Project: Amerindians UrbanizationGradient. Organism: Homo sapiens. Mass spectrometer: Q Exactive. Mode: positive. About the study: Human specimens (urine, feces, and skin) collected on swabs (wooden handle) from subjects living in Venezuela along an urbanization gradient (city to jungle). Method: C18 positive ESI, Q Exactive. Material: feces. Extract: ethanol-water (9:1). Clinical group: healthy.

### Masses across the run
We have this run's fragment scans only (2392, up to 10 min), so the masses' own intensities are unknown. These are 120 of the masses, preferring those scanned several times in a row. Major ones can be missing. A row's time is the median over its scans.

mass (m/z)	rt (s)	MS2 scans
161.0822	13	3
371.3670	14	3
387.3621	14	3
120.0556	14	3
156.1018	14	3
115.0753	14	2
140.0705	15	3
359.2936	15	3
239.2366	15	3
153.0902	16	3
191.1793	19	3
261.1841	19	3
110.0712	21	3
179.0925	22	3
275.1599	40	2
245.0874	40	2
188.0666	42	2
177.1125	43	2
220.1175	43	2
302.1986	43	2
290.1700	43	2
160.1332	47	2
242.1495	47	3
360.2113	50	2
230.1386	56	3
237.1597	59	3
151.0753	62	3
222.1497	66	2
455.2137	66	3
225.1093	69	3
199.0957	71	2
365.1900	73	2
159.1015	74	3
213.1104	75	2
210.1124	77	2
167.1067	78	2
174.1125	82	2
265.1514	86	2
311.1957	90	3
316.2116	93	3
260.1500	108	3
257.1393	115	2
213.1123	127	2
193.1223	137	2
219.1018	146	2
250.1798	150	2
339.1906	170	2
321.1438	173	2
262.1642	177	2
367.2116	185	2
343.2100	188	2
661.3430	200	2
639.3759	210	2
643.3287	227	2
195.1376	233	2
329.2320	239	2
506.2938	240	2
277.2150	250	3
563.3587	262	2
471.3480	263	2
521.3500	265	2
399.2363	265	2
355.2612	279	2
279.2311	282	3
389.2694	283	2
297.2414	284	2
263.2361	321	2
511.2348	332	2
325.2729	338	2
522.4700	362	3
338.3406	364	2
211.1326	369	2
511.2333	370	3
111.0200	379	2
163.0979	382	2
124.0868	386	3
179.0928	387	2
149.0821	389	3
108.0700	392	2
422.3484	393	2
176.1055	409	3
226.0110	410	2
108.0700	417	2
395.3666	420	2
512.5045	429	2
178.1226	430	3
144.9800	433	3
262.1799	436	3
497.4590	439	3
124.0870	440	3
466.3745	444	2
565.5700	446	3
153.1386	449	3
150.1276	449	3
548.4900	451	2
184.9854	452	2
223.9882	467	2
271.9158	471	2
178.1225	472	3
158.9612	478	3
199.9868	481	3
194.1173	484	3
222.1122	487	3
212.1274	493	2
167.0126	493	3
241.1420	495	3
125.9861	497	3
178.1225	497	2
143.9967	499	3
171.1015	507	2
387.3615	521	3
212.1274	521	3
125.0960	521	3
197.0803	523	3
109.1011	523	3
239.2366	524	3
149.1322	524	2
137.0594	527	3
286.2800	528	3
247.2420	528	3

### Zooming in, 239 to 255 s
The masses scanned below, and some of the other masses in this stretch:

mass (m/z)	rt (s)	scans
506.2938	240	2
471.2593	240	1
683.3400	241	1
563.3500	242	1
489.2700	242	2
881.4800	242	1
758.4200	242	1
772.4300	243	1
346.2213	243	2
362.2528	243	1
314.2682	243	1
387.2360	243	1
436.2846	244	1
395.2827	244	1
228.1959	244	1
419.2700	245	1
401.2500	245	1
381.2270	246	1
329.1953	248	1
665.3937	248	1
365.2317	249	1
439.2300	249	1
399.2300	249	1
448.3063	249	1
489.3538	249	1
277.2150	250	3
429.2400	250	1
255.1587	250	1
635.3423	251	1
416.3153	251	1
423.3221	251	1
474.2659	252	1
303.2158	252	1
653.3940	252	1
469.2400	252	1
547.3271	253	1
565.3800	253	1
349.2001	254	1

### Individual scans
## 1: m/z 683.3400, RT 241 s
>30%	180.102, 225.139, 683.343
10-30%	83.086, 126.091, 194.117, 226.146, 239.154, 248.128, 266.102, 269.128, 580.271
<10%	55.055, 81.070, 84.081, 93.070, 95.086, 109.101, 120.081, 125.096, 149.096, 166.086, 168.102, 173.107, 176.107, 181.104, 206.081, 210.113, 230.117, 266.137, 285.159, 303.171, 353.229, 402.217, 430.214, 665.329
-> Tentative formulas, best first: C33H51N2O13+, score 0.13. Losses from the precursor: H2O to 665.329. Small ions: 120.081 C8H10N+, 109.101 C8H13+, 95.086 C7H11+, 93.070 C7H9+, 84.081 C5H10N+, 83.086 C6H11+, 81.070 C6H9+, 55.055 C4H7+.

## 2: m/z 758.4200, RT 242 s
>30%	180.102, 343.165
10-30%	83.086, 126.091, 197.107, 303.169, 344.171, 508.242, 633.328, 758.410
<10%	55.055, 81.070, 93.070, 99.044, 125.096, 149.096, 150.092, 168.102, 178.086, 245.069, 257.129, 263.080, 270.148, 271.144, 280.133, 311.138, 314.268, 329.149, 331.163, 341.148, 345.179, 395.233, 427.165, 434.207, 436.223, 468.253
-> Small ions: 83.086 C6H11+, 81.070 C6H9+, 55.055 C4H7+.

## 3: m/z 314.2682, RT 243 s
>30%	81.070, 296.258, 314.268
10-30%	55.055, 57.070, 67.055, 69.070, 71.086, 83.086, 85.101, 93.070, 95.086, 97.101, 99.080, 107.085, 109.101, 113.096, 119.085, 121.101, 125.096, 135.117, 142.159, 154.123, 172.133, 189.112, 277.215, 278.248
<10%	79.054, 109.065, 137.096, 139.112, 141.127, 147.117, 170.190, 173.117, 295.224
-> Ion formula C18H36NO3+; adduct and structure open. A better scan would help confirm this.
Fragment ions: 314.268 precursor; 296.258 C18H34NO2+ (loss of H2O); 278.248 C18H32NO+ (loss of 2 H2O); 173.117 C9H17O3+; 172.133 C9H18NO2+; 170.190 C11H24N+; 154.123 C9H16NO+; 147.117 C11H15+; 142.159 C9H20N+; 141.127 C9H17O+; 139.112 C9H15O+; 137.096 C9H13O+; 135.117 C10H15+; 119.085 C9H11+; 113.096 C7H13O+; 109.101 C8H13+; 109.065 C7H9O+; 107.085 C8H11+; 99.080 C6H11O+; 97.101 C7H13+; 95.086 C7H11+; 93.070 C7H9+; 85.101 C6H13+; 83.086 C6H11+; 81.070 C6H9+; 79.054 C6H7+; 71.086 C5H11+; 69.070 C5H9+; 67.055 C5H7+; 57.070 C4H9+; 55.055 C4H7+

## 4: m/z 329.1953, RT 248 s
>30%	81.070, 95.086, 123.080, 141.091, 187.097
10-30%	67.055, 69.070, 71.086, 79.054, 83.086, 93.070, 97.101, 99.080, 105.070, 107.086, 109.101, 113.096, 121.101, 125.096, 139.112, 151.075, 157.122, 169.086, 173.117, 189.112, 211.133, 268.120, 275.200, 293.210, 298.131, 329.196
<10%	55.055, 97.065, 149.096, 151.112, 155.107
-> C17H29O6+; most likely C17H28O6 as [M+H]+. No structure assigned.
Fragment ions: 329.196 precursor; 211.133 C12H19O3+; 189.112 C9H17O4+; 187.097 C9H15O4+; 173.117 C9H17O3+; 169.086 C9H13O3+; 157.122 C9H17O2+; 155.107 C9H15O2+; 151.112 C10H15O+; 151.075 C9H11O2+; 149.096 C10H13O+; 141.091 C8H13O2+; 139.112 C9H15O+; 123.080 C8H11O+; 113.096 C7H13O+; 109.101 C8H13+; 107.086 C8H11+; 105.070 C8H9+; 99.080 C6H11O+; 97.101 C7H13+; 97.065 C6H9O+; 95.086 C7H11+; 93.070 C7H9+; 83.086 C6H11+; 81.070 C6H9+; 79.054 C6H7+; 71.086 C5H11+; 69.070 C5H9+; 67.055 C5H7+; 55.055 C4H7+

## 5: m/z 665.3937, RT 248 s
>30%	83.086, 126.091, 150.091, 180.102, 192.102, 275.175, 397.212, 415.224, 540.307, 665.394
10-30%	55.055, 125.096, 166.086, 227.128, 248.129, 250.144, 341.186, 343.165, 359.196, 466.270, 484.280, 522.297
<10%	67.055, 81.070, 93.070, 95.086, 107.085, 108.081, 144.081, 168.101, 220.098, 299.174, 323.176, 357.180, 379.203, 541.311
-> Small ions: 144.081 C10H10N+, 108.081 C7H10N+, 107.085 C8H11+, 95.086 C7H11+, 93.070 C7H9+, 83.086 C6H11+, 81.070 C6H9+, 67.055 C5H7+, 55.055 C4H7+.

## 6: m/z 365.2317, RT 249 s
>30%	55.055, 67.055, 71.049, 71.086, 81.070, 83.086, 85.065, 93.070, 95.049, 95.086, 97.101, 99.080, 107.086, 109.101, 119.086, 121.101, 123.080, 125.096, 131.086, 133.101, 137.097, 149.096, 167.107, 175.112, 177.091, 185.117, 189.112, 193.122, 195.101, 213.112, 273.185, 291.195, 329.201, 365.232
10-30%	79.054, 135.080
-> Ion formula probably C21H33O5+.
Fragment ions: 365.232 precursor; 291.195 C18H27O3+ (loss of C3H6O2); 273.185 C18H25O2+ (loss of C3H8O3); 213.112 C11H17O4+; 195.101 C11H15O3+; 193.122 C12H17O2+; 189.112 C9H17O4+; 185.117 C10H17O3+; 177.091 C11H13O2+; 175.112 C12H15O+; 167.107 C10H15O2+; 149.096 C10H13O+; 137.097 C9H13O+; 135.080 C9H11O+; 133.101 C10H13+; 131.086 C10H11+; 123.080 C8H11O+; 119.086 C9H11+; 109.101 C8H13+; 107.086 C8H11+; 99.080 C6H11O+; 97.101 C7H13+; 95.086 C7H11+; 95.049 C6H7O+; 93.070 C7H9+; 85.065 C5H9O+; 83.086 C6H11+; 81.070 C6H9+; 79.054 C6H7+; 71.086 C5H11+; 71.049 C4H7O+; 67.055 C5H7+; 55.055 C4H7+
Ranked candidates for C21H32O5 [M+H]+: Pteridic acid A, CCC1C=CC2(OC1C)OC(C(C)C=CC=CC(=O)O)C(C)C(O)C2C 8%; Mycinamicin IV aglycone, CCC1OC(=O)C=CC(C)C(O)C(C)CC(C)C(=O)C=CC=CC1CO 4%; none of these 88%

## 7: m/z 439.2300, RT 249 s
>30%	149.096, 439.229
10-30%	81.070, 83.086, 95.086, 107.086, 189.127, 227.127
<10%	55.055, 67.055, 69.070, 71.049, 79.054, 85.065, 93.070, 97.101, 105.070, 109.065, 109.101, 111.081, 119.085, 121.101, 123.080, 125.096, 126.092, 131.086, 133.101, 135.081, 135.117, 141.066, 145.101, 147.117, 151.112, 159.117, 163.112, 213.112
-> Ion formula probably C21H36NaO8+. A better scan would help confirm this.
Fragment ions: 439.229 precursor; 213.112 C11H17O4+; 189.127 C13H17O+; 163.112 C11H15O+; 159.117 C12H15+; 151.112 C10H15O+; 149.096 C10H13O+; 147.117 C11H15+; 145.101 C11H13+; 135.117 C10H15+; 135.081 C9H11O+; 133.101 C10H13+; 131.086 C10H11+; 123.080 C8H11O+; 119.085 C9H11+; 111.081 C7H11O+; 109.101 C8H13+; 109.065 C7H9O+; 107.086 C8H11+; 105.070 C8H9+; 97.101 C7H13+; 95.086 C7H11+; 93.070 C7H9+; 85.065 C5H9O+; 83.086 C6H11+; 81.070 C6H9+; 79.054 C6H7+; 71.049 C4H7O+; 69.070 C5H9+; 67.055 C5H7+; 55.055 C4H7+

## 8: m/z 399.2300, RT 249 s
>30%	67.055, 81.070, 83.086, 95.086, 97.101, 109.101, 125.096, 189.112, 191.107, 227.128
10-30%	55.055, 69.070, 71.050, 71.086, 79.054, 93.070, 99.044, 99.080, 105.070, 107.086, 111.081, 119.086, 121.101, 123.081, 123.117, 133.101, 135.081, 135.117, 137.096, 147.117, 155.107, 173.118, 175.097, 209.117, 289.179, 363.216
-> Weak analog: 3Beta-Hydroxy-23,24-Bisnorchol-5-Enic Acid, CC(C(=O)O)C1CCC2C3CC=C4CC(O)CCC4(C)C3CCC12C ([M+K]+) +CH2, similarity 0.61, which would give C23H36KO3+. Tentative formulas, best first: C20H35N2O4S+, score 0.19. Small ions: 147.117 C11H15+, 135.117 C10H15+, 133.101 C10H13+, 123.117 C9H15+, 119.086 C9H11+, 109.101 C8H13+, 107.086 C8H11+, 105.070 C8H9+, 97.101 C7H13+, 95.086 C7H11+, 93.070 C7H9+, 83.086 C6H11+, 81.070 C6H9+, 79.054 C6H7+, 71.086 C5H11+, 69.070 C5H9+, 67.055 C5H7+, 55.055 C4H7+.

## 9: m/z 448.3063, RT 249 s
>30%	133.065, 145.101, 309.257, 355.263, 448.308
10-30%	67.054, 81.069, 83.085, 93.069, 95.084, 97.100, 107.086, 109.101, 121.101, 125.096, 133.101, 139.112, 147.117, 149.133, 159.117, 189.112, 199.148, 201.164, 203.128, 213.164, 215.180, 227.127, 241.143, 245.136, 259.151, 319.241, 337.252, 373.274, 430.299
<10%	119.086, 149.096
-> Ion formula C26H42NO5+; adduct and structure open. Class: Steroids and steroid derivatives. A better scan would help confirm this.
Fragment ions: 448.308 precursor; 373.274 C24H37O3+ (loss of C2H5NO2); 355.263 C24H35O2+ (loss of C2H7NO3); 337.252 C24H33O+; 319.241 C24H31+; 309.257 C23H33+; 241.143 C13H21O4+; 227.127 C12H19O4+; 215.180 C16H23+; 213.164 C16H21+; 203.128 C10H19O4+; 201.164 C15H21+; 199.148 C15H19+; 189.112 C9H17O4+; 159.117 C12H15+; 149.133 C11H17+; 149.096 C10H13O+; 147.117 C11H15+; 145.101 C11H13+; 139.112 C9H15O+; 133.101 C10H13+; 133.065 C9H9O+; 119.086 C9H11+; 109.101 C8H13+; 107.086 C8H11+; 97.100 C7H13+; 95.084 C7H11+; 93.069 C7H9+; 83.085 C6H11+; 81.069 C6H9+; 67.054 C5H7+

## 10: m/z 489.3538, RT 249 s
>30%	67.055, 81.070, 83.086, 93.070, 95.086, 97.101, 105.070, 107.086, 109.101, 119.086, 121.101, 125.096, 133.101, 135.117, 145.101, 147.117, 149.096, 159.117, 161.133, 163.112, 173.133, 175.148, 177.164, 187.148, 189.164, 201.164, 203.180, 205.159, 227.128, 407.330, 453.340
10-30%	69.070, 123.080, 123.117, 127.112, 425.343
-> Ion formula probably C30H49O5+. Class: Prenol lipids.
Fragment ions: 453.340 C30H45O3+ (loss of 2 H2O); 425.343 C29H45O2+ (loss of CH2O2 + H2O); 407.330 C29H43O+; 227.128 C12H19O4+; 205.159 C14H21O+; 203.180 C15H23+; 201.164 C15H21+; 189.164 C14H21+; 187.148 C14H19+; 177.164 C13H21+; 175.148 C13H19+; 173.133 C13H17+; 163.112 C11H15O+; 161.133 C12H17+; 159.117 C12H15+; 149.096 C10H13O+; 147.117 C11H15+; 145.101 C11H13+; 135.117 C10H15+; 133.101 C10H13+; 127.112 C8H15O+; 123.117 C9H15+; 123.080 C8H11O+; 119.086 C9H11+; 109.101 C8H13+; 107.086 C8H11+; 105.070 C8H9+; 97.101 C7H13+; 95.086 C7H11+; 93.070 C7H9+; 83.086 C6H11+; 81.070 C6H9+; 69.070 C5H9+; 67.055 C5H7+
Ranked candidates for C30H48O5 [M+H]+: Asiatic Acid, CC1CCC2(C(=O)O)CCC3(C)C(=CCC4C5(C)CC(O)C(O)C(C)(CO)C5CCC43C)C2C1C 26%; euscaphic acid, CC1CCC2(C(=O)O)CCC3(C)C(=CCC4C5(C)CC(O)C(O)C(C)(C)C5CCC43C)C2C1(C)O 4%; none of these 70%

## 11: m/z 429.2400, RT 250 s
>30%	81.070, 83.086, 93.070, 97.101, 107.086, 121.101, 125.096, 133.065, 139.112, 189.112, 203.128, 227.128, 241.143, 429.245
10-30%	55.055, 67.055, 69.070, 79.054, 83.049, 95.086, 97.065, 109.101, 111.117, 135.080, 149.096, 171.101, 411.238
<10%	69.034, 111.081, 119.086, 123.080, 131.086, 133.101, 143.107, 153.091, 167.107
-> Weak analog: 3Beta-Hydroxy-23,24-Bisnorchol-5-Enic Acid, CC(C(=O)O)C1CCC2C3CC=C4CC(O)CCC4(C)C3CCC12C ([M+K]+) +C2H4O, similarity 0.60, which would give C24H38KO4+. Tentative formulas, best first: C22H38O6P+, score 0.37. Small ions: 133.101 C10H13+, 131.086 C10H11+, 119.086 C9H11+, 111.117 C8H15+, 109.101 C8H13+, 107.086 C8H11+, 97.101 C7H13+, 95.086 C7H11+, 93.070 C7H9+, 83.086 C6H11+, 81.070 C6H9+, 79.054 C6H7+, 69.070 C5H9+, 67.055 C5H7+, 55.055 C4H7+.

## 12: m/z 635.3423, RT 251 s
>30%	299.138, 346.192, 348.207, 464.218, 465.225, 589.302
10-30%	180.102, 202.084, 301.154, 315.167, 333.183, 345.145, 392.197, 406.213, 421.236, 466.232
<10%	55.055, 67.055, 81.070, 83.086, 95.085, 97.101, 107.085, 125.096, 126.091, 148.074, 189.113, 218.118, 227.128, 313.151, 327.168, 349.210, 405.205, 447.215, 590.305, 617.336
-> Tentative formulas, best first: C35H47N4O7+, score 0.12. Losses from the precursor: C2H6O to 589.302.

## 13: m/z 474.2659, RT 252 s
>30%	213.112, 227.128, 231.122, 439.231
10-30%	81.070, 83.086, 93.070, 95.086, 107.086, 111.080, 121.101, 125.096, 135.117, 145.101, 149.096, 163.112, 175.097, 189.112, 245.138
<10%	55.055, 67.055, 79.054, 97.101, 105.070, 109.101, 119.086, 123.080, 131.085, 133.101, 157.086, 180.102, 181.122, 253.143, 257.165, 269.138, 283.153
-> Tentative formulas, best first: C23H40NO9+, score 0.16. Losses from the precursor: H2O + NH3 to 439.231. Small ions: 145.101 C11H13+, 135.117 C10H15+, 133.101 C10H13+, 131.085 C10H11+, 119.086 C9H11+, 109.101 C8H13+, 107.086 C8H11+, 105.070 C8H9+, 97.101 C7H13+, 95.086 C7H11+, 93.070 C7H9+, 83.086 C6H11+, 81.070 C6H9+, 79.054 C6H7+, 67.055 C5H7+, 55.055 C4H7+.

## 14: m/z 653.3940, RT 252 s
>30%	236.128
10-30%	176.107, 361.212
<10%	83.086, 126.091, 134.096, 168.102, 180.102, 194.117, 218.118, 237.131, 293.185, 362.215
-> Ion formula probably C28H61O16+. Another ion of the same compound would help confirm this. Much of the strong signal is not assigned to this ion.

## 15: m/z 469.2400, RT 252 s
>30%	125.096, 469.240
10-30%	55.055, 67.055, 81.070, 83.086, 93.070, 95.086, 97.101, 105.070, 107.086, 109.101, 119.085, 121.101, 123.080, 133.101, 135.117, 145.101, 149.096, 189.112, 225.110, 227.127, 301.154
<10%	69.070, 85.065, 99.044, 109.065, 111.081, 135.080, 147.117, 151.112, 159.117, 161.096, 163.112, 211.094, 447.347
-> C22H38NaO9+; most likely C22H38O9 as [M+Na]+. No structure assigned. A better scan would help confirm this.
Fragment ions: 469.240 precursor; 227.127 C12H19O4+; 225.110 C10H18NaO4+; 211.094 C9H16NaO4+; 189.112 C9H17O4+; 163.112 C11H15O+; 161.096 C11H13O+; 159.117 C12H15+; 151.112 C10H15O+; 149.096 C10H13O+; 147.117 C11H15+; 145.101 C11H13+; 135.117 C10H15+; 135.080 C9H11O+; 133.101 C10H13+; 123.080 C8H11O+; 119.085 C9H11+; 111.081 C7H11O+; 109.101 C8H13+; 109.065 C7H9O+; 107.086 C8H11+; 105.070 C8H9+; 99.044 C5H7O2+; 97.101 C7H13+; 95.086 C7H11+; 93.070 C7H9+; 85.065 C5H9O+; 83.086 C6H11+; 81.070 C6H9+; 69.070 C5H9+; 67.055 C5H7+; 55.055 C4H7+

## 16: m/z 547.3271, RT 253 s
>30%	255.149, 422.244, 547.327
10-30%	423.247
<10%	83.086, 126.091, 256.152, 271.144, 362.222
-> C32H43N4O4+; most likely C32H42N4O4 as [M+H]+. No structure assigned. Class: Tetrapyrroles and derivatives.
Fragment ions: 547.327 precursor; 422.244 C25H32N3O3+; 271.144 C16H19N2O2+; 255.149 C16H19N2O+

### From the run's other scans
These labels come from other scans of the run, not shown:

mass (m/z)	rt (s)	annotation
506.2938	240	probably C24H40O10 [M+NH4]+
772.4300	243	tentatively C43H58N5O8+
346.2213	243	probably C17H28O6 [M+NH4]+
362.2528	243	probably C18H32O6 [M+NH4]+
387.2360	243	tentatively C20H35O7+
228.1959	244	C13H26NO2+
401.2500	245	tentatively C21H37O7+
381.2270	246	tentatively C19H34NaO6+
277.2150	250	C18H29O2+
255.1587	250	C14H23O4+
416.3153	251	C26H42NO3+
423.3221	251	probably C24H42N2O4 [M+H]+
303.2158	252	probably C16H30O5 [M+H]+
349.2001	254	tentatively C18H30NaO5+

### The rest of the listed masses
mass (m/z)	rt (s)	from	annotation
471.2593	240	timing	probably [M+H-H2O]+ of the molecule that gives 506.2938 (C24H40O10)
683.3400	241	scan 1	unassigned
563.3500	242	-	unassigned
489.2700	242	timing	probably [M+H]+ of the molecule that gives 506.2938 (C24H40O10)
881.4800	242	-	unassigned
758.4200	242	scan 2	unassigned
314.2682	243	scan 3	probably C18H36NO3+
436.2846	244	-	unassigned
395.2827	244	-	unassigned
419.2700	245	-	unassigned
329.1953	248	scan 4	probably C17H28O6 [M+H]+
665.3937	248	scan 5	unassigned
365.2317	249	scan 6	tentatively C21H33O5+
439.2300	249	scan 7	tentatively C21H36NaO8+
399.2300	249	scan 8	unassigned
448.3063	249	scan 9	probably C26H42NO5+
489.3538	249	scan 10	tentatively C30H49O5+
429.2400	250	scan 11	unassigned
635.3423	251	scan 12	unassigned
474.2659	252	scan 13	unassigned
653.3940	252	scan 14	tentatively C28H61O16+ (the spectrum may be mixed)
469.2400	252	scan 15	probably C22H38O9 [M+Na]+
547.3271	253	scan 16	probably C32H42N4O4 [M+H]+
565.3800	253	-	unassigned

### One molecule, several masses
- At 240 s, 3 masses probably come from one molecule, C24H40O10: 506.2938 [M+NH4]+, 489.2700 [M+H]+ and 471.2593 [M+H-H2O]+.